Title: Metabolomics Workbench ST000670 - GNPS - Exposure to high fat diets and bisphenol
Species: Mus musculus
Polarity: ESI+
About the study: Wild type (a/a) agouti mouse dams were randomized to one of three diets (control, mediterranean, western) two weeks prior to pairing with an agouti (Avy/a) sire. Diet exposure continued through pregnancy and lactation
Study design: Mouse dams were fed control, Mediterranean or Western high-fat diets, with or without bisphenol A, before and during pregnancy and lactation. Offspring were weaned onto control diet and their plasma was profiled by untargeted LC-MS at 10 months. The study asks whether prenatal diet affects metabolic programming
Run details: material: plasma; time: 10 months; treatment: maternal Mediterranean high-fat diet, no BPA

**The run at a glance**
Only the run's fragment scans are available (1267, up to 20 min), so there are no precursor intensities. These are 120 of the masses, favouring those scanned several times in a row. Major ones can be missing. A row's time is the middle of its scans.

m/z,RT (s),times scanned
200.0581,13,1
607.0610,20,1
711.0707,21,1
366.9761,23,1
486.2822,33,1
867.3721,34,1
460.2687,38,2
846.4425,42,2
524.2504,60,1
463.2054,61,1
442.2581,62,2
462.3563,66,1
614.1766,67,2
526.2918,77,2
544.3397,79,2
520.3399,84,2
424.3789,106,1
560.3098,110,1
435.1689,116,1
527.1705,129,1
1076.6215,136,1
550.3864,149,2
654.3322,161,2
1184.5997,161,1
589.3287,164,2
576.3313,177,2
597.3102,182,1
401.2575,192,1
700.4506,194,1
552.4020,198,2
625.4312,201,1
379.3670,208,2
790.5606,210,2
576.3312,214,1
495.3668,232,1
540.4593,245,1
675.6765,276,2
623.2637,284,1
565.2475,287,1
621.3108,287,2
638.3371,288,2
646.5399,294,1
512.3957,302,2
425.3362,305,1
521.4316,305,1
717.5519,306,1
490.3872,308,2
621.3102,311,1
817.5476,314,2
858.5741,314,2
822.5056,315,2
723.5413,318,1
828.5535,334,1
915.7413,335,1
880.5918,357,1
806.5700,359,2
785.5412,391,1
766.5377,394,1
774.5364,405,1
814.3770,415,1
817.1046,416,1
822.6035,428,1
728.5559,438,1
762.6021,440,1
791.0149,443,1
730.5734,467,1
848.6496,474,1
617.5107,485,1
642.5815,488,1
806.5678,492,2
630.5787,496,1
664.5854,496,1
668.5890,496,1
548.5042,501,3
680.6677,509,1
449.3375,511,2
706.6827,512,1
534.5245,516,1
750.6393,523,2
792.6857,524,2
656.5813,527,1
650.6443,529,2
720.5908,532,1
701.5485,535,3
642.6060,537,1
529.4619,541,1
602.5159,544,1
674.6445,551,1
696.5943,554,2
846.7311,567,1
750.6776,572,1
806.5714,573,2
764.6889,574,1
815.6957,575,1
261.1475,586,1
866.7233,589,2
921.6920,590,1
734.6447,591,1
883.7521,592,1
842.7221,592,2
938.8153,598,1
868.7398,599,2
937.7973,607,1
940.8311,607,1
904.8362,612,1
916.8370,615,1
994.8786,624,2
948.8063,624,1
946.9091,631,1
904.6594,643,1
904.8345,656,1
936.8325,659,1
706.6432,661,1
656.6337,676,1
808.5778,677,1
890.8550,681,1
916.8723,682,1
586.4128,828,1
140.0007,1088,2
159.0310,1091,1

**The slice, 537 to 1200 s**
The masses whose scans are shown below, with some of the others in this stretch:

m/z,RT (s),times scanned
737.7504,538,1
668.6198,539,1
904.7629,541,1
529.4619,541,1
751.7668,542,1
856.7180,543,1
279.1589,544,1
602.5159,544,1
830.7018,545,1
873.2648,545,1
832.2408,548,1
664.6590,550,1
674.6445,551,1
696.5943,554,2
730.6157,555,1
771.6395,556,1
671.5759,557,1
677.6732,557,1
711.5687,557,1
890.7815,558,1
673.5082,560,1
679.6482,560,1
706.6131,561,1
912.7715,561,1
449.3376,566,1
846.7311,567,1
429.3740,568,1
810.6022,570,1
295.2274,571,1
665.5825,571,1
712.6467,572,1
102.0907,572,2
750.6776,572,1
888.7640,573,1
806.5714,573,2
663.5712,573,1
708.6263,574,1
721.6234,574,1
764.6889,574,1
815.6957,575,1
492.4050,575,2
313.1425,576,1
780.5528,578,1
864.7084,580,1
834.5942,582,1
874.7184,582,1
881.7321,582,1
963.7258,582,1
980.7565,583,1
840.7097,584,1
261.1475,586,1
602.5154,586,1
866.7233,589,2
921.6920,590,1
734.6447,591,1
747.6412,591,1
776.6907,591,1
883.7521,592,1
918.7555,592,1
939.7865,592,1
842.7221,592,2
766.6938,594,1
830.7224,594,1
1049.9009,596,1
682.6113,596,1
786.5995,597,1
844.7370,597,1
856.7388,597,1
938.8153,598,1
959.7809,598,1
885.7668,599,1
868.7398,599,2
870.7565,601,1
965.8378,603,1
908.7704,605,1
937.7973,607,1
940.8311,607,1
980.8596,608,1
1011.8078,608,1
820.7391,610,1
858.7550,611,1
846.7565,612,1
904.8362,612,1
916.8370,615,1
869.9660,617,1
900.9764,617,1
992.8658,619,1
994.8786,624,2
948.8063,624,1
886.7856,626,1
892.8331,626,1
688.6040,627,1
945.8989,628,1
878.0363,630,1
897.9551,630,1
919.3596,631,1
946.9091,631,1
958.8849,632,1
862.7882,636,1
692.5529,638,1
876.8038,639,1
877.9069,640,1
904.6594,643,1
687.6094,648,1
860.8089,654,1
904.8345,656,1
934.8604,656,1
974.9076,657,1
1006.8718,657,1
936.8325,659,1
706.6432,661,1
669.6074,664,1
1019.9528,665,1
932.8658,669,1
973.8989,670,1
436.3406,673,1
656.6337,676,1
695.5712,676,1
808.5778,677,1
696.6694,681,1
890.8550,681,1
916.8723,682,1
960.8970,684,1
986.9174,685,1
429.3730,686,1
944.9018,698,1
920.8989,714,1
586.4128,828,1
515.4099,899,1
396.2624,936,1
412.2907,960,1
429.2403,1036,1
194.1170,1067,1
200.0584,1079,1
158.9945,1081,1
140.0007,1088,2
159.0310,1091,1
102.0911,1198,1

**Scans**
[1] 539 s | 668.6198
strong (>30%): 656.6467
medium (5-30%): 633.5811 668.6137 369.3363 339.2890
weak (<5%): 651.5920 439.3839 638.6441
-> The ion is C41H82NO5+. Much of the strong signal is not assigned to this ion.

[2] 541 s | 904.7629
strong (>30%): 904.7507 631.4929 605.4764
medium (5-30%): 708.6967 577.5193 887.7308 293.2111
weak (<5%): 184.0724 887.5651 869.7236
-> The ion is C55H102NO8+. Estimated probability 0.99.
Peaks: 904.7507: precursor; 887.7308: C55H99O8+ (NH3 lost); 869.7236: C55H97O7+ (H2O + NH3 lost); 708.6967: C49H90NO+; 631.4929: C39H67O6+; 605.4764: C37H65O6+; 577.5193: C37H69O4+; 293.2111: C18H29O3+

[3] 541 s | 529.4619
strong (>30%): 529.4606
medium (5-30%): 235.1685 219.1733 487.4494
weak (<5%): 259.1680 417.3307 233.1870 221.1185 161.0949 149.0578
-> Ion formula probably C35H61O3+. Estimated probability 0.66.
Chance of each structure for C35H60O3 [M+H]+: CCCCCCCCCCCCCCCCCCOC(=O)C=Cc1cc(C(C)(C)C)c(O)c(C(C)(C)C)c1 (0.12); something else (0.88)
Peaks: 529.4606: precursor; 487.4494: C33H59O2+ (C2H2O lost); 259.1680: C17H23O2+; 235.1685: C15H23O2+; 221.1185: C13H17O3+; 219.1733: C15H23O+; 161.0949: C11H13O+

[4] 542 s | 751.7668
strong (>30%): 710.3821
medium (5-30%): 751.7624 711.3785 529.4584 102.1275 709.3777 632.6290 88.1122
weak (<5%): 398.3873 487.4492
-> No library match. Formula: undetermined. By mass alone: 102.1275 C6H16N+, 88.1122 C5H14N+.

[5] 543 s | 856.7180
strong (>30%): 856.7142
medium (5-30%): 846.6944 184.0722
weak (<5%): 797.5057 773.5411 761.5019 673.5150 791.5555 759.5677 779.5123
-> Level 3: PC O-42:2 | C50H98NO7P | [M+H]+.
Peaks: 856.7142: precursor; 673.5150: C38H74O7P+; 184.0722: C5H15NO4P+

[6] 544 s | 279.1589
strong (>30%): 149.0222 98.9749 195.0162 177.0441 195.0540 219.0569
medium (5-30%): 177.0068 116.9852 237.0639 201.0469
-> Ion C16H23O4+, likely [M+H]+ of C16H22O4; structure open. Much of the strong signal is not assigned to this ion.

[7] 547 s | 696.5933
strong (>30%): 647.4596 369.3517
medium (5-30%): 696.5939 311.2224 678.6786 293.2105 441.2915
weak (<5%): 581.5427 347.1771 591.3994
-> Ion C45H78NO4+, likely [M+NH4]+ of C45H74O4; structure open. Much of the strong signal is not assigned to this ion.

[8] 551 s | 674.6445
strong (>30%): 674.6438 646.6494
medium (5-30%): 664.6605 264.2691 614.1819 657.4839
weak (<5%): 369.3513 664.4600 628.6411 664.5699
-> Likely the lipid Cer 42:0;O2 (C42H85NO3, [M+Na]+). Another ion of the same compound would help confirm this. Estimated probability 0.79.
Peaks: 674.6438: precursor; 646.6494: C41H85NNaO2+ (CO lost); 628.6411: C41H83NNaO+ (CH2O2 lost); 264.2691: C18H34N+

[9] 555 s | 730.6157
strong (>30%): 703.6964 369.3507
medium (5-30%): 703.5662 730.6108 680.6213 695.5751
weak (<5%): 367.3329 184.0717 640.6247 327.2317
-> The ion is C49H80NO3+. This scan alone may not settle the call. Much of the strong signal is not assigned to this ion.

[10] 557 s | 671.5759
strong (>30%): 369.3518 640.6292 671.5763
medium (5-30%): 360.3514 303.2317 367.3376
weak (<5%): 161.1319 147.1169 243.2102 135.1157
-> A weak lead: CE 20:5, C47H74O2, [M+H]+.

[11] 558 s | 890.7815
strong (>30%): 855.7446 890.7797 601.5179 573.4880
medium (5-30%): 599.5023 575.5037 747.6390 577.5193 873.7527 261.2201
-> Ion C55H104NO7+, likely [M+NH4]+ of C55H100O7; structure open. Estimated probability 0.97.
Peaks: 890.7797: precursor; 873.7527: C55H101O7+ (NH3 lost); 855.7446: C55H99O6+ (H2O + NH3 lost); 601.5179: C39H69O4+; 577.5193: C37H69O4+; 575.5037: C37H67O4+; 573.4880: C37H65O4+; 261.2201: C18H29O+

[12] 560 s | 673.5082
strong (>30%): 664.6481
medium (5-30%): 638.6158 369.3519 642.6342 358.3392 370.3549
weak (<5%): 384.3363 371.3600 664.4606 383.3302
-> Likely inorganic or metal-containing ion. Estimated probability 0.80.

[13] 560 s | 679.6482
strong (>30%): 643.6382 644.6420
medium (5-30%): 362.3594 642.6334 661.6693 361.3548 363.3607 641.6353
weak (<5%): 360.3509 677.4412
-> Likely inorganic or metal-containing ion. Estimated probability 0.80.

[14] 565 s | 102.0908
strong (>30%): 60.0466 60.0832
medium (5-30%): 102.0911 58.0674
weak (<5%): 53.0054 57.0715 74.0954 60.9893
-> Ion formula probably C5H12NO+.

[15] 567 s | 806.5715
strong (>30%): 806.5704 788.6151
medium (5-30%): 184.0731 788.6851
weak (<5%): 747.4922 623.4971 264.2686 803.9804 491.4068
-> Ion formula probably C46H81NO8P+.

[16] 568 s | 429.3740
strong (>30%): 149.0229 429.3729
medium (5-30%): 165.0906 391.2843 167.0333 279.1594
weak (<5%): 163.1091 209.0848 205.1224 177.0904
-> Ion formula probably C29H49O2+. This scan alone may not settle the call. Much of the strong signal is not assigned to this ion.

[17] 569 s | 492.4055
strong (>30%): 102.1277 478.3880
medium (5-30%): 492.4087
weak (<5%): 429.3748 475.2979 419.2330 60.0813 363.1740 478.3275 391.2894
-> Ion formula probably C30H54NO4+. Estimated probability 0.50.
Peaks: 492.4087: precursor; 478.3880: C29H52NO4+ (CH2 lost); 429.3748: C29H49O2+ (CH5NO2 lost); 102.1277: C6H16N+

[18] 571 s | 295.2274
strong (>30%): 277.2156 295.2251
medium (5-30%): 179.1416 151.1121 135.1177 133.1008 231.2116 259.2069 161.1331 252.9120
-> The ion is C18H31O3+. Estimated probability 1.00.
Peaks: 295.2251: precursor; 277.2156: C18H29O2+ (H2O lost); 259.2069: C18H27O+ (2 H2O lost); 231.2116: C17H27+ (CH2O2 + H2O lost); 179.1416: C12H19O+; 161.1331: C12H17+; 151.1121: C10H15O+; 135.1177: C10H15+; 133.1008: C10H13+

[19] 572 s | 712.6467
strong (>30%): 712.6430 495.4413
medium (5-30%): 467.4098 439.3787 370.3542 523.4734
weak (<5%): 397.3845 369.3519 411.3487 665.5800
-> Lipid: TG 40:0 (C43H82O6, [M+NH4]+). Only the total of carbons and double bonds is known.
Peaks: 712.6430: precursor; 523.4734: C33H63O4+; 495.4413: C31H59O4+; 467.4098: C29H55O4+; 439.3787: C27H51O4+; 411.3487: C25H47O4+; 369.3519: C27H45+

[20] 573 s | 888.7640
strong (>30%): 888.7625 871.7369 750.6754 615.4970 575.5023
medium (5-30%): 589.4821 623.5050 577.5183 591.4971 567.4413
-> Ion C55H102NO7+, likely [M+NH4]+ of C55H98O7; structure open. Estimated probability 0.94. Class: Glycerolipids.
Peaks: 888.7625: precursor; 871.7369: C55H99O7+ (NH3 lost); 615.4970: C39H67O5+; 591.4971: C37H67O5+; 589.4821: C37H65O5+; 577.5183: C37H69O4+; 575.5023: C37H67O4+

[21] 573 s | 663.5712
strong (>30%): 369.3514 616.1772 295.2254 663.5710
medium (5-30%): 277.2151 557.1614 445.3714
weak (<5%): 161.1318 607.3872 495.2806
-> Ion C45H75O3+, likely [M+H]+ of C45H74O3; structure open. Estimated probability 0.95.
Peaks: 663.5710: precursor; 369.3514: C27H45+; 295.2254: C18H31O3+; 277.2151: C18H29O2+

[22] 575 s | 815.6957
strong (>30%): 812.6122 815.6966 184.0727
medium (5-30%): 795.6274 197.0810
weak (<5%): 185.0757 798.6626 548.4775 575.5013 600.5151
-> Ion formula probably C47H96N2O6P+. This scan alone may not settle the call. Much of the strong signal is not assigned to this ion.

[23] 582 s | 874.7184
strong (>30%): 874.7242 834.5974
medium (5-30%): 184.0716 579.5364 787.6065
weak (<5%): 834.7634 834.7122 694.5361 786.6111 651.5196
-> Ion formula probably C50H101NO8P+. This scan alone may not settle the call.

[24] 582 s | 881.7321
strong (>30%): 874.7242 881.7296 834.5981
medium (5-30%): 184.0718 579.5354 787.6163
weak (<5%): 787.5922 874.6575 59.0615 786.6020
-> Ion formula probably C55H97N2O6+. Another ion of the same compound would help confirm this. Much of the strong signal is not assigned to this ion.

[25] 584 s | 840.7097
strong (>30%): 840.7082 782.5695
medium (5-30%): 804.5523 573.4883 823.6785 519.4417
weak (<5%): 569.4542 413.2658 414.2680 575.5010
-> Lipid: TG 50:6 (C53H90O6, [M+NH4]+). Only the total of carbons and double bonds is known.
Peaks: 840.7082: precursor; 823.6785: C53H91O6+ (NH3 lost); 575.5010: C37H67O4+; 573.4883: C37H65O4+; 569.4542: C37H61O4+; 519.4417: C33H59O4+; 413.2658: C26H37O4+

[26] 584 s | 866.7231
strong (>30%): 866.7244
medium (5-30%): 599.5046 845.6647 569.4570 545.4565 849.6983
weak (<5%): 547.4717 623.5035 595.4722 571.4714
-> Lipid: TG 52:7 (C55H92O6, [M+NH4]+).
Peaks: 866.7244: precursor; 849.6983: C55H93O6+ (NH3 lost); 623.5035: C41H67O4+; 599.5046: C39H67O4+; 595.4722: C39H63O4+; 571.4714: C37H63O4+; 569.4570: C37H61O4+; 547.4717: C35H63O4+; 545.4565: C35H61O4+

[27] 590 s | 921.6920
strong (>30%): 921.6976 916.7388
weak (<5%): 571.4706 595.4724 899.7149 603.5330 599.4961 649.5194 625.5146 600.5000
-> The ion is C59H94NaO6+. Another ion of the same compound would help confirm this.

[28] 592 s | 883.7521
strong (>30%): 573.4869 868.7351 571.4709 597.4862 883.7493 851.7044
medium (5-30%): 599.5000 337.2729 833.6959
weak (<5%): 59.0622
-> The ion is C55H99N2O6+. Another ion of the same compound would help confirm this. Estimated probability 0.90.
Peaks: 883.7493: precursor; 337.2729: C21H37O3+

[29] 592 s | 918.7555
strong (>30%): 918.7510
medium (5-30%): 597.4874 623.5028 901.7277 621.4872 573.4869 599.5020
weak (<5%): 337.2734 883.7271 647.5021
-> triacylglycerol; TG 56:9; C59H96O6; [M+NH4]+. Only the total of carbons and double bonds is known.
Peaks: 918.7510: precursor; 901.7277: C59H97O6+ (NH3 lost); 647.5021: C43H67O4+; 623.5028: C41H67O4+; 621.4872: C41H65O4+; 599.5020: C39H67O4+; 597.4874: C39H65O4+; 573.4869: C37H65O4+; 337.2734: C21H37O3+

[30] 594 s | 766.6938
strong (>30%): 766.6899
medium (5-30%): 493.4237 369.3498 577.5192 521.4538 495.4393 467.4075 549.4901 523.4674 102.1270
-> The ion is C47H92NO6+. Estimated probability 1.00.
Peaks: 766.6899: precursor; 577.5192: C37H69O4+; 549.4901: C35H65O4+; 521.4538: C33H61O4+; 495.4393: C31H59O4+; 493.4237: C31H57O4+; 467.4075: C29H55O4+; 369.3498: C27H45+

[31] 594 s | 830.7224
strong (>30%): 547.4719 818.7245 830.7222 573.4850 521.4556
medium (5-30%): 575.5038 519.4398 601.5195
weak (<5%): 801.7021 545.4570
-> The ion is C52H96NO6+. Estimated probability 0.98.
Peaks: 830.7222: precursor; 801.7021: C51H93O6+ (CH3N lost); 601.5195: C39H69O4+; 575.5038: C37H67O4+; 573.4850: C37H65O4+; 547.4719: C35H63O4+; 545.4570: C35H61O4+; 521.4556: C33H61O4+; 519.4398: C33H59O4+

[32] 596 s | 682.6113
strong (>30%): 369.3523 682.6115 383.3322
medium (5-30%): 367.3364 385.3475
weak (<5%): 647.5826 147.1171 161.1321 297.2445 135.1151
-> Lipid CE 18:2;O (C45H76O3, [M+NH4]+); chains and positions are not fixed. Estimated probability 0.91.
Peaks: 682.6115: precursor; 385.3475: C27H45O+; 383.3322: C27H43O+; 369.3523: C27H45+; 367.3364: C27H43+; 161.1321: C12H17+; 147.1171: C11H15+

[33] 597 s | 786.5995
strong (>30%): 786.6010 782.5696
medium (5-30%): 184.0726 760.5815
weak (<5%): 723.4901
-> Ion formula probably C44H85NO8P+.

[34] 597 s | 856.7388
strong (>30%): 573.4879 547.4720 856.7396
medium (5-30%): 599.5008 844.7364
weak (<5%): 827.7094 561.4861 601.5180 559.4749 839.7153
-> Ion C54H98NO6+, likely [M+NH4]+ of C54H94O6; structure open. Estimated probability 0.99.
Peaks: 856.7396: precursor; 827.7094: C53H95O6+ (CH3N lost); 601.5180: C39H69O4+; 599.5008: C39H67O4+; 573.4879: C37H65O4+; 561.4861: C36H65O4+; 559.4749: C36H63O4+; 547.4720: C35H63O4+

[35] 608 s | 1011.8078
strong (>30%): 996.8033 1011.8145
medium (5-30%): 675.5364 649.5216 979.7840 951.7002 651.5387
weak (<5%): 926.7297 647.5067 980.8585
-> Ion formula probably C65H107N2O6+. Another ion of the same compound would help confirm this.

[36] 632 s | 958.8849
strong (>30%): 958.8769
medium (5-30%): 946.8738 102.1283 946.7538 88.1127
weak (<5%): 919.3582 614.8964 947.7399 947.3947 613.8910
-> Ion formula probably C61H116NO6+. Estimated probability 0.64.

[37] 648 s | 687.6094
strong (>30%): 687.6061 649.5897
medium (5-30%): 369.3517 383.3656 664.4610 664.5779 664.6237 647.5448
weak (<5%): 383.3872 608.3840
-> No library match. Candidate ion formulas, none certain: C48H79O2+, score 0.50. If right, neutral C48H78O2, [M+H]+. If C48H79O2+: assigned ions: 649.5897 C45H77O2+, 383.3872 C25H51O2+, 383.3656 C28H47+, 369.3517 C27H45+.

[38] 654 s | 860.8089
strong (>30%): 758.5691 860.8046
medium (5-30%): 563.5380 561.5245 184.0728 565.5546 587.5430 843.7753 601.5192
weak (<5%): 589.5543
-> Ion formula probably C55H106NO5+.

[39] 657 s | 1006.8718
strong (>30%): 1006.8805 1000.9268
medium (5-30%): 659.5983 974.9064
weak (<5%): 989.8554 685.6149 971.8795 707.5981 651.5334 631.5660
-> The ion is C65H116NO6+.

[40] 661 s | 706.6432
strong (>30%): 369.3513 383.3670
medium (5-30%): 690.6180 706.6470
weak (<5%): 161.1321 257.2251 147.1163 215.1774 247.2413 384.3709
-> A weak lead: CE 21:3, C48H80O2, [M+NH4]+. Estimated probability 0.92.
Peaks: 706.6470: precursor; 690.6180: C47H80NO2+ (CH4 lost); 383.3670: C28H47+; 369.3513: C27H45+

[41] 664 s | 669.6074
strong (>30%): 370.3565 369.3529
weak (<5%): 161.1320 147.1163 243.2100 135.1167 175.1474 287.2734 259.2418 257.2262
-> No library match. Candidate ion formulas, none certain: C47H77N2+, score 0.15.

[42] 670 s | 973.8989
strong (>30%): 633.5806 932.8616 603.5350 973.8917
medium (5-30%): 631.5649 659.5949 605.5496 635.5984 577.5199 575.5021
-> Ion formula probably C61H117N2O6+. Another ion of the same compound would help confirm this. Estimated probability 0.59.
Peaks: 973.8917: precursor; 932.8616: C59H114NO6+ (C2H3N lost); 635.5984: C41H79O4+; 577.5199: C37H69O4+

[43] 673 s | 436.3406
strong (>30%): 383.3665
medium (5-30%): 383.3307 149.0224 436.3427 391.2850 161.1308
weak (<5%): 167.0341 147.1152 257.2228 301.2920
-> The ion is C26H46NO4+. This scan alone may not settle the call. Much of the strong signal is not assigned to this ion.

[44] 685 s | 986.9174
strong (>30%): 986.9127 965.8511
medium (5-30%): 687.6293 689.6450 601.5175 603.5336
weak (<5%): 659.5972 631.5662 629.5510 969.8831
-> The ion is C63H120NO6+. Estimated probability 1.00. Class: Glycerolipids.
Peaks: 986.9127: precursor; 969.8831: C63H117O6+ (NH3 lost); 689.6450: C45H85O4+; 687.6293: C45H83O4+; 659.5972: C43H79O4+; 631.5662: C41H75O4+; 629.5510: C41H73O4+; 603.5336: C39H71O4+; 601.5175: C39H69O4+

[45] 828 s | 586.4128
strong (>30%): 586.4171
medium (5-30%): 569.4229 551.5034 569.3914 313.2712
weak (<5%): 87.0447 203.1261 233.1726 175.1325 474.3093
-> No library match. Formula: undetermined. By mass alone: 87.0447 C4H7O2+.

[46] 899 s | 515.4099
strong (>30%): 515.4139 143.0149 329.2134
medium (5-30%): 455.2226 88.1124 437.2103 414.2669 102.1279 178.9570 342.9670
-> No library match. Formula: undetermined. By mass alone: 102.1279 C6H16N+, 88.1124 C5H14N+.

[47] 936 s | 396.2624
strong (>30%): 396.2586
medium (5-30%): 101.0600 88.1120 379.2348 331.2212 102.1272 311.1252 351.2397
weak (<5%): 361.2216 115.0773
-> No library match. Candidate ion formulas, none certain: C18H38NO8+, score 0.22; C22H35N3NaO2+, score 0.10. Neutral losses: NH3 to 379.2348, CH3NO to 351.2397. By mass alone: 102.1272 C6H16N+, 88.1120 C5H14N+.

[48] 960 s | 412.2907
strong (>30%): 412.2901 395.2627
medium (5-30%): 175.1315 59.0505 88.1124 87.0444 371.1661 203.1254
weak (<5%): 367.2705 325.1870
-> Ion formula probably C19H42NO8+. Estimated probability 0.55.
Chance of each structure for C19H38O8 [M+NH4]+: CC(O)COC(C)COC(C)COC(C)COC(C)COC(C)COC=O (in silico) (0.12); something else (0.88)
Peaks: 412.2901: precursor; 395.2627: C19H39O8+ (NH3 lost); 367.2705: C18H39O7+ (CH3NO lost); 325.1870: C14H29O8+ (C5H13N lost); 175.1315: C9H19O3+; 87.0444: C4H7O2+

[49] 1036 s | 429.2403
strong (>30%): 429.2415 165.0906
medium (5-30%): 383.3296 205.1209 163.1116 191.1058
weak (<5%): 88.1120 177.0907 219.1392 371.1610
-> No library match. Candidate ion formulas, none certain: C24H33N2O5+, score 0.09. By mass alone: 88.1120 C5H14N+.

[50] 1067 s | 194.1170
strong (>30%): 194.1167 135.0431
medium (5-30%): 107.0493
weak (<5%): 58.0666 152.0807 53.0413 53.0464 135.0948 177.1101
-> Tentatively (4-carboxyphenyl)methyl-trimethylazanium, C[N+](C)(C)Cc1ccc(C(=O)O)cc1 (C11H16NO2, [M]+). Estimated probability 0.57.
Chance of each structure for C11H16NO2 [M]+: (4-carboxyphenyl)methyl-trimethylazanium, C[N+](C)(C)Cc1ccc(C(=O)O)cc1 (0.57); (3-carboxyphenyl)methyl-trimethylazanium, C[N+](C)(C)Cc1cccc(C(=O)O)c1 (0.06); something else (0.37)
Peaks: 194.1167: precursor; 135.0431: C8H7O2+ (C3H9N lost); 107.0493: C7H7O+ (C4H9NO lost)

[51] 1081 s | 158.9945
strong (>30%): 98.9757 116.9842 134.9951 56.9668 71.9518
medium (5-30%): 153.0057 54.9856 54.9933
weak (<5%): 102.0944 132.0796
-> Likely inorganic or metal-containing ion. Estimated probability 0.80.

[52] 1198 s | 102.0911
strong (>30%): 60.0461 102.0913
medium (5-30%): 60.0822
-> Ion formula probably C5H12NO+.

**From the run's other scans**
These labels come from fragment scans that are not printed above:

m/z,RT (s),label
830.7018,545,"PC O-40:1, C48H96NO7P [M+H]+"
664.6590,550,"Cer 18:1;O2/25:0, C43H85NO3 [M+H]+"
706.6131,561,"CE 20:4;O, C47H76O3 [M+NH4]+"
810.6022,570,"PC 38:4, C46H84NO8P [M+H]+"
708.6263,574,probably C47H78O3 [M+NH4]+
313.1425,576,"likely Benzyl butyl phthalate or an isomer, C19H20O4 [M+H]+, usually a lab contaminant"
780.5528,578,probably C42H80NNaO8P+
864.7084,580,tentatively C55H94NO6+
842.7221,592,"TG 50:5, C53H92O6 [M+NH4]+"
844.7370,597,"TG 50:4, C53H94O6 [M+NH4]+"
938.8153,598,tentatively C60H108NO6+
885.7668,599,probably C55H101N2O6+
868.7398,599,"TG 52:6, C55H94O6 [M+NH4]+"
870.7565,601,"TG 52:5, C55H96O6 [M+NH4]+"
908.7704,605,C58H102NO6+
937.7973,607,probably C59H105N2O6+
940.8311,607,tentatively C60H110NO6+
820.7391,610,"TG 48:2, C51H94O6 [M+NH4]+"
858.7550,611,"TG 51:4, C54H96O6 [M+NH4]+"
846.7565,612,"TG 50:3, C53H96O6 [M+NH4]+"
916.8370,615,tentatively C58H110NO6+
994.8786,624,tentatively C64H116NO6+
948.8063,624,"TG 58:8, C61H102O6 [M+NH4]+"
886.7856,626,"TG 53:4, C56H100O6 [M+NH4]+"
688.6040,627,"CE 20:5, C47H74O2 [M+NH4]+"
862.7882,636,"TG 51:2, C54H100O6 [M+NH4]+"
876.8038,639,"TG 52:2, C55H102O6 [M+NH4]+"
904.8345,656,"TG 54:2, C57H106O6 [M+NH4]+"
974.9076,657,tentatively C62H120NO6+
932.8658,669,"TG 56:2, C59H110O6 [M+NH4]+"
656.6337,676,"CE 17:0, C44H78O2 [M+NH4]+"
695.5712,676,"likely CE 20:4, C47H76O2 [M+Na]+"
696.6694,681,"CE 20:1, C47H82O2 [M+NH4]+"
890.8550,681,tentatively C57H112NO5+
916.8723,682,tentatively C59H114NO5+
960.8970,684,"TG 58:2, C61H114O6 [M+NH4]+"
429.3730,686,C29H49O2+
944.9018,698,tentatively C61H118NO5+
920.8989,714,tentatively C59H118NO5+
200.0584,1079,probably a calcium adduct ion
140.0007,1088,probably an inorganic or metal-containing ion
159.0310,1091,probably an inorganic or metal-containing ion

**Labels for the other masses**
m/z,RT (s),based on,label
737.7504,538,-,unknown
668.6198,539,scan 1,probably C41H82NO5+ (the spectrum may be mixed)
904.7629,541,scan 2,C55H102NO8+
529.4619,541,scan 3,tentatively C35H61O3+
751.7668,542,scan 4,unknown
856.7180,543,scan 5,"PC O-42:2, C50H98NO7P [M+H]+"
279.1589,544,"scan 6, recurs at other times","probably C16H22O4 [M+H]+ (the spectrum may be mixed) (perhaps background, or a peak's tail)"
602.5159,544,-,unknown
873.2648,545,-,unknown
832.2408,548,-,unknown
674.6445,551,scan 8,"likely Cer 42:0;O2, C42H85NO3 [M+Na]+"
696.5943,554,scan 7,probably C45H74O4 [M+NH4]+ (the spectrum may be mixed)
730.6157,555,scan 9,probably C49H80NO3+ (the spectrum may be mixed)
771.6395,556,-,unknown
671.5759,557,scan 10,"tentatively CE 20:5, C47H74O2 [M+H]+"
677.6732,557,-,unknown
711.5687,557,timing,probably [M+Na]+ of the molecule that gives 706.6131 (CE 20:4;O)
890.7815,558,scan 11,probably C55H100O7 [M+NH4]+
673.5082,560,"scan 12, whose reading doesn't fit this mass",unknown
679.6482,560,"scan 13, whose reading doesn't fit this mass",unknown
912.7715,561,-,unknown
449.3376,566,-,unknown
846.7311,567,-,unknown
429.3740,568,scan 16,tentatively C29H49O2+ (the spectrum may be mixed)
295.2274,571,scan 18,C18H31O3+
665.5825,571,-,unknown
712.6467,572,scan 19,"TG 40:0, C43H82O6 [M+NH4]+"
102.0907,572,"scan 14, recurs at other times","tentatively C5H12NO+ (perhaps background, or a peak's tail)"
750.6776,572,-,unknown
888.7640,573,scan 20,probably C55H98O7 [M+NH4]+
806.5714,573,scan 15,tentatively C46H81NO8P+
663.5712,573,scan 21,probably C45H74O3 [M+H]+
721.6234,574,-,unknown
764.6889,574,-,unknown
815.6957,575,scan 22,tentatively C47H96N2O6P+ (the spectrum may be mixed)
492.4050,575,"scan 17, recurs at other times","tentatively C30H54NO4+ (perhaps background, or a peak's tail)"
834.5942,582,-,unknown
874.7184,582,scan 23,tentatively C50H101NO8P+
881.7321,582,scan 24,tentatively C55H97N2O6+ (the spectrum may be mixed)
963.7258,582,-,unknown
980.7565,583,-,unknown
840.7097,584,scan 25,"TG 50:6, C53H90O6 [M+NH4]+"
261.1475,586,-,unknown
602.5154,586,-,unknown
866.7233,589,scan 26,"TG 52:7, C55H92O6 [M+NH4]+"
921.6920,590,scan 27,probably C59H94NaO6+
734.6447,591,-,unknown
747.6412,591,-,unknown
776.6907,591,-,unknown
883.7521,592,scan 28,probably C55H99N2O6+
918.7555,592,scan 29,"TG 56:9, C59H96O6 [M+NH4]+"
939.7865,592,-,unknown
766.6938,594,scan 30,C47H92NO6+
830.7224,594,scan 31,C52H96NO6+
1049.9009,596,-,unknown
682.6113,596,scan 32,"CE 18:2;O, C45H76O3 [M+NH4]+"
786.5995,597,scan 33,tentatively C44H85NO8P+
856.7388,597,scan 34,probably C54H94O6 [M+NH4]+
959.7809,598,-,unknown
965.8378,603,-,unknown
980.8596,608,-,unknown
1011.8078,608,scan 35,tentatively C65H107N2O6+
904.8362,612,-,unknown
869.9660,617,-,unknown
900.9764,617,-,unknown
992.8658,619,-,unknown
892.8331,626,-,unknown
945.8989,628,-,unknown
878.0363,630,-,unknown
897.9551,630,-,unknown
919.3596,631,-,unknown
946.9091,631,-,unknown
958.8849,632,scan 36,tentatively C61H116NO6+
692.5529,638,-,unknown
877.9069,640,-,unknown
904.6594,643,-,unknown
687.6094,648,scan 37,unknown
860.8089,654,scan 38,tentatively C55H106NO5+
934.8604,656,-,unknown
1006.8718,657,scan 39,probably C65H116NO6+
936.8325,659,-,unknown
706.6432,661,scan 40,"tentatively CE 21:3, C48H80O2 [M+NH4]+"
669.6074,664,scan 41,unknown
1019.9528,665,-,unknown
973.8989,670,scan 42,tentatively C61H117N2O6+
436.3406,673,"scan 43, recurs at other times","probably C26H46NO4+ (the spectrum may be mixed) (perhaps background, or a peak's tail)"
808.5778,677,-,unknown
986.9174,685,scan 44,C63H120NO6+
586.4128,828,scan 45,unknown
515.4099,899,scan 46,unknown
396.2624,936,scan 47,unknown
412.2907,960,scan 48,tentatively C19H42NO8+
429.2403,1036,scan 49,unknown
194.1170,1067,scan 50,"tentatively (4-carboxyphenyl)methyl-trimethylazanium, C11H16NO2 [M]+, usually a lab contaminant"
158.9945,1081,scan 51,probably an inorganic or metal-containing ion
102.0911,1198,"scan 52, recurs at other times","tentatively C5H12NO+ (perhaps background, or a peak's tail)"

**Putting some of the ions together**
- At 561 s, 2 masses probably come from one molecule, CE 20:4;O (C47H76O3): 706.6131 [M+NH4]+ and 711.5687 [M+Na]+.